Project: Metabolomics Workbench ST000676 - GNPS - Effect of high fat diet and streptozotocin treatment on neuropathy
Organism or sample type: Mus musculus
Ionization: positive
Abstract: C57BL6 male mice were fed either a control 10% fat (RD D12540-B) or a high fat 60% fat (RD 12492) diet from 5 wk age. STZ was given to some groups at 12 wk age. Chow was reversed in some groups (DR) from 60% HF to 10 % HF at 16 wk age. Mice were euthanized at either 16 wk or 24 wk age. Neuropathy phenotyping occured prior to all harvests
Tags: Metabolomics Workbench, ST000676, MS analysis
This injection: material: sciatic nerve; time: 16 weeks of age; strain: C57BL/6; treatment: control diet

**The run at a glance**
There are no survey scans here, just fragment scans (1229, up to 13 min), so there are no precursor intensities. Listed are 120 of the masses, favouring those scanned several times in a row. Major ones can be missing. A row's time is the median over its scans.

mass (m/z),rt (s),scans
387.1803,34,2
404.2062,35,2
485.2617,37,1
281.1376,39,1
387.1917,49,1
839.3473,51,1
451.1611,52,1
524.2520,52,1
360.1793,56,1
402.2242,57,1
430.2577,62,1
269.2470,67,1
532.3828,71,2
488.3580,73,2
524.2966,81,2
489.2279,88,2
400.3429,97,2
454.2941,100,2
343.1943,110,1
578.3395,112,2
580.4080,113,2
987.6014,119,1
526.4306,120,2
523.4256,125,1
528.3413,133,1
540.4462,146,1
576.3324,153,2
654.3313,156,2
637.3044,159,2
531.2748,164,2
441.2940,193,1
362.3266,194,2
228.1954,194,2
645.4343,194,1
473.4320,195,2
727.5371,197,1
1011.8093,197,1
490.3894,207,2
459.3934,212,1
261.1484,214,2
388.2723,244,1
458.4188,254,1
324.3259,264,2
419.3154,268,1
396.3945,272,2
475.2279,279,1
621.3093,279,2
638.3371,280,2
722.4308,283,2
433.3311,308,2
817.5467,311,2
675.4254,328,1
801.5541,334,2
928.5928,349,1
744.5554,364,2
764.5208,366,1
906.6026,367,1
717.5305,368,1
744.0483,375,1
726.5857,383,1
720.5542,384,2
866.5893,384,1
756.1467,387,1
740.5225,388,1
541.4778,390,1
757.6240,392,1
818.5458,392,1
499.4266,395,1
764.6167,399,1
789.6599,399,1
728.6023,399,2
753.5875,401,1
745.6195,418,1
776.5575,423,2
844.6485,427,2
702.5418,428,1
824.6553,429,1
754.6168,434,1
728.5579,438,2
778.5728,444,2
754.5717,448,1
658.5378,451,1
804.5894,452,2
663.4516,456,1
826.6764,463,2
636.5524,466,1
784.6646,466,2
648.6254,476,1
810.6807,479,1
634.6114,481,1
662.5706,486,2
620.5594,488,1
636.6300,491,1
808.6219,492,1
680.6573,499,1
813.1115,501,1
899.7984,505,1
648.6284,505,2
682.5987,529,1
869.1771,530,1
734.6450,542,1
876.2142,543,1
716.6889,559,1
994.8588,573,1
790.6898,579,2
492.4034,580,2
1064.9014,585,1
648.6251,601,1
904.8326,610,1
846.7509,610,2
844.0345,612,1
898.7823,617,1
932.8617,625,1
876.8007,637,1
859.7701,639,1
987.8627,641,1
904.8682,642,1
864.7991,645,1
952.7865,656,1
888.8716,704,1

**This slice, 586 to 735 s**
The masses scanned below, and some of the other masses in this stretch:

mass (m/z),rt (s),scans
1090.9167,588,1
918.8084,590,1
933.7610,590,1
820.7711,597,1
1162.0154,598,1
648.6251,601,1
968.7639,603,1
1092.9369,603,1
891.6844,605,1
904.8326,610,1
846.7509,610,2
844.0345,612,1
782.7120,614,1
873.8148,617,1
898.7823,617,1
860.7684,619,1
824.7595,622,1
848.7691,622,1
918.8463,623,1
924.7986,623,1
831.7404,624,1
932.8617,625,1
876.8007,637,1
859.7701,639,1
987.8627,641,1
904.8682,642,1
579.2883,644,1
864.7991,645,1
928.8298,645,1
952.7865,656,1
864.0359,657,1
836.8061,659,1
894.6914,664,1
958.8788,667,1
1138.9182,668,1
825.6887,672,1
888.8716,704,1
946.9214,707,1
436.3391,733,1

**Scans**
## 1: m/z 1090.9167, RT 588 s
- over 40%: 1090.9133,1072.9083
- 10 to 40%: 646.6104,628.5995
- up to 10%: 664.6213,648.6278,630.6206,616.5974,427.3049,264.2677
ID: Tentatively CCCCCCC=CCCCCCCCCCC(=O)OC1C(OCC(NC(=O)C(O)CCCCCCCCCCCCCCC=CCCCCCCCC)C(O)C=CCCCCCCCCCCC)OC(CO)C(O)C1O or a related isomer (C66H123NO10, [M+H]+). Estimated probability 0.53.
Fragment ions:
- 1090.9133 = precursor
- 1072.9083 = C66H122NO9+ loss of H2O
- 646.6104 = C42H80NO3+

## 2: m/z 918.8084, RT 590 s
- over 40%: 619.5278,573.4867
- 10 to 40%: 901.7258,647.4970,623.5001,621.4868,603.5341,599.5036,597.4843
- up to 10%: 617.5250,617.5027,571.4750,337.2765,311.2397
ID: Ion formula probably C57H108NO7+.
Fragment ions:
- 619.5278 = C39H71O5+
- 603.5341 = C39H71O4+
- 573.4867 = C37H65O4+

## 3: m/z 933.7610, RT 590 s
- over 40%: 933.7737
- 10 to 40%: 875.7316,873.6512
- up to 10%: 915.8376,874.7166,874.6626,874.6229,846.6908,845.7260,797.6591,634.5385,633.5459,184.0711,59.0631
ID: Ion formula probably C59H101N2O6+. Another ion of the same compound would help confirm this. Estimated probability 0.89.
Fragment ions:
- 933.7737 = precursor
- 875.7316 = C57H97NO5+•
- 874.7166 = C56H94N2O5+•
- 846.6908 = C59H90O3+•
- 634.5385 = C39H72NO5+
- 633.5459 = C40H73O5+

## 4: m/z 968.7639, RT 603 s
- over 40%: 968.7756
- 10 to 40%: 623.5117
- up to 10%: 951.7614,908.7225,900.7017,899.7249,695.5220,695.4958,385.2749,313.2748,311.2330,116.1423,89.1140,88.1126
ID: The ion is C63H102NO6+. Estimated probability 0.94. Class: Glycerolipids. This scan alone may not settle the call.
Fragment ions:
- 968.7756 = precursor
- 951.7614 = C63H101NO5+•
- 900.7017 = C58H94NO6+ loss of C5H8
- 695.5220 = C44H71O6+
- 623.5117 = C37H69NO6+•
- 385.2749 = C25H37O3+
- 313.2748 = C19H37O3+

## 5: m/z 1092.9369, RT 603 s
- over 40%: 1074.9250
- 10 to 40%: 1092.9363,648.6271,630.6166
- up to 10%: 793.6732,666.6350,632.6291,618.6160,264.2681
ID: C66H126NO10+; most likely C66H125NO10 as [M+H]+. No structure assigned. Estimated probability 0.99. Class: Sphingolipids.
Fragment ions:
- 1092.9363 = precursor
- 1074.9250 = C66H124NO9+ loss of H2O
- 648.6271 = C42H82NO3+
- 630.6166 = C42H80NO2+
Candidates for C66H125NO10 [M+H]+, with the chance of each:
- 0.15 CCCCCCC=CCCCCCCCCCC(=O)OC1C(OCC(NC(=O)C(O)CCCCCCCCCCCCCCCCCCCCCC)C(O)C=CCCCCCCCCCCCCC)OC(CO)C(O)C1O
- 0.85 none of these

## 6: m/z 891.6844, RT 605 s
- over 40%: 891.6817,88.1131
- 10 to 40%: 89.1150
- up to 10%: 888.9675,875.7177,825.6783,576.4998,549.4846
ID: Ion formula probably C55H96KO6+. Another ion of the same compound would help confirm this.

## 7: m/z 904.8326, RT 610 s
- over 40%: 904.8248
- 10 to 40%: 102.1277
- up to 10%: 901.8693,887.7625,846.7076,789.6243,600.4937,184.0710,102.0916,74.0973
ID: Ion formula probably C57H110NO6+. Estimated probability 0.85.

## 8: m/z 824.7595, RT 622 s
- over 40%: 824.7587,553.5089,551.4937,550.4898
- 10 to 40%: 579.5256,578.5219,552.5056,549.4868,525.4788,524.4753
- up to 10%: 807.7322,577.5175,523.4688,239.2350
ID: Ion formula probably C51H100NO6+. What was isolated is the M+2 isotope of that ion.

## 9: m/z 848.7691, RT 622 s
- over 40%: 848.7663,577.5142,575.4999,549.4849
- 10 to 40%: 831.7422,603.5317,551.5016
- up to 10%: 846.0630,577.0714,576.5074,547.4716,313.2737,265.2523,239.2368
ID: triacylglycerol; TG 50:2; C53H98O6; [M+NH4]+. Sum composition; the individual chains are not resolved.
Fragment ions:
- 848.7663 = precursor
- 831.7422 = C53H99O6+ loss of NH3
- 603.5317 = C39H71O4+
- 575.4999 = C37H67O4+
- 551.5016 = C35H67O4+
- 549.4849 = C35H65O4+
- 547.4716 = C35H63O4+
- 313.2737 = C19H37O3+
- 265.2523 = C18H33O+
- 239.2368 = C16H31O+

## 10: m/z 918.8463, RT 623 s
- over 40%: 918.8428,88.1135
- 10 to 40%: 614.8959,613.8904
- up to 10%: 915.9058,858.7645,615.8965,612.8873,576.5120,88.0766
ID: Ion formula probably C58H112NO6+. This scan alone may not settle the call.

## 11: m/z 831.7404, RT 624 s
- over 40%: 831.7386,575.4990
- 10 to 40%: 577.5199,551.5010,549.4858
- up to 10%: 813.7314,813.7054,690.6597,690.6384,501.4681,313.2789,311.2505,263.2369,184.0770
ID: Comes out with scan 9, and the two masses fit one molecule, C53H98O6, as [M+NH4]+ there and [M+H]+ here. That would make the ion C53H99O6+.
Fragment ions:
- 831.7386 = precursor
- 813.7314 = C53H97O5+ loss of H2O
- 577.5199 = C37H69O4+
- 551.5010 = C35H67O4+
- 549.4858 = C35H65O4+

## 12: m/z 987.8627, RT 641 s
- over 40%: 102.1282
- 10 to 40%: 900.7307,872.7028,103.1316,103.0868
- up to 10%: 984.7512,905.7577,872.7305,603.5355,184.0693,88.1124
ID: Small ions: 103.0868 C4H11N2O+, 102.1282 C6H16N+.

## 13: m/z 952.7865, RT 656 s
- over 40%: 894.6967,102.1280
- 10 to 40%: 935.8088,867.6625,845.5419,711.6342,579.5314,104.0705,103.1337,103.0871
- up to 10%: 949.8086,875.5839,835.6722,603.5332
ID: Small ions: 104.0705 C4H10NO2+, 103.0871 C4H11N2O+, 102.1280 C6H16N+.

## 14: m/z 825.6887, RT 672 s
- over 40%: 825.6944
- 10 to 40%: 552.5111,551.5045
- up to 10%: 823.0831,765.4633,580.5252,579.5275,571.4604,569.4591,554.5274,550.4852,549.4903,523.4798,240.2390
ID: Ion formula probably C51H94NaO6+.
Fragment ions:
- 825.6944 = precursor
- 551.5045 = C35H67O4+
- 549.4903 = C35H65O4+

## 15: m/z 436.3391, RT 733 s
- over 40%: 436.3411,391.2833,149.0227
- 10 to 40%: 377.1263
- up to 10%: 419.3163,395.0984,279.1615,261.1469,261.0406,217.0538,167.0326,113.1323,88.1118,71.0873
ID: C26H46NO4+; most likely C26H42O4 as [M+NH4]+. No structure assigned. Estimated probability 0.84. Class: Benzene and substituted derivatives. This scan alone may not settle the call.
Fragment ions:
- 436.3411 = precursor
- 419.3163 = C26H43O4+ loss of NH3
- 391.2833 = C24H39O4+ loss of C2H7N
- 149.0227 = C8H5O3+

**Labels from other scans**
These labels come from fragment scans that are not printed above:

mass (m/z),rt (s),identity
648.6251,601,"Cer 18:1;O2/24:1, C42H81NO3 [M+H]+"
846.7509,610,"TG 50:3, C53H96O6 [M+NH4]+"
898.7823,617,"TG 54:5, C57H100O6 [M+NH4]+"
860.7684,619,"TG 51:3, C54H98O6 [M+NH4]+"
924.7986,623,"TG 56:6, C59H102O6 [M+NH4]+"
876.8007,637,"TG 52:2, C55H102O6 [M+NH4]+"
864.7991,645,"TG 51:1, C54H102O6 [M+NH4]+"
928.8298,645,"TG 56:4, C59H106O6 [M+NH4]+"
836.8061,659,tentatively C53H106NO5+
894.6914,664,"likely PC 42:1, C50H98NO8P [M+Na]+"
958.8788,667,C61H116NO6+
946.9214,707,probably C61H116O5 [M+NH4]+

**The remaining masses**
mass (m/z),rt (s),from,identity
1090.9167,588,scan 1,"tentatively CCCCCCC=CCCCCCCCCCC(=O)OC1C(OCC(NC(=O)C(O)CCCCCCCCCCCCCCC=CCCCCCCCC)C(O)C=CCCCCCCCCCCC)OC(CO)C(O)C1O or an isomer, C66H123NO10 [M+H]+"
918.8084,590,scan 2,tentatively C57H108NO7+
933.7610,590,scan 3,tentatively C59H101N2O6+
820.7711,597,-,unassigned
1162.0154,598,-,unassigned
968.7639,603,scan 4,probably C63H102NO6+
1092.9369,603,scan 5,probably C66H125NO10 [M+H]+
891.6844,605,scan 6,tentatively C55H96KO6+
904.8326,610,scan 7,tentatively C57H110NO6+
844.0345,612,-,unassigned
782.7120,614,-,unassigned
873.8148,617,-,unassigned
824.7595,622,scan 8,perhaps an isotope peak of C51H100NO6+
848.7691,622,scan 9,"TG 50:2, C53H98O6 [M+NH4]+"
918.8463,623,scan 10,tentatively C58H112NO6+
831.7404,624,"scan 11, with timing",probably [M+H]+ of the molecule that gives 848.7691 (TG 50:2)
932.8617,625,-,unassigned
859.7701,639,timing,probably [M+H]+ of the molecule that gives 876.8007 (TG 52:2)
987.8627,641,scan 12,unassigned
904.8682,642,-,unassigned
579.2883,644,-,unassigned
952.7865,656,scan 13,unassigned
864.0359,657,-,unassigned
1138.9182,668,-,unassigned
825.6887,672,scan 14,tentatively C51H94NaO6+
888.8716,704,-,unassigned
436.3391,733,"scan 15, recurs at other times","probably C26H42O4 [M+NH4]+ (perhaps background, or a peak's tail)"

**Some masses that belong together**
- At 622 s, 2 masses probably come from one molecule, TG 50:2 (C53H98O6): 848.7691 [M+NH4]+ and 831.7404 [M+H]+.
- At 637 s, 2 masses probably come from one molecule, TG 52:2 (C55H102O6): 876.8007 [M+NH4]+ and 859.7701 [M+H]+.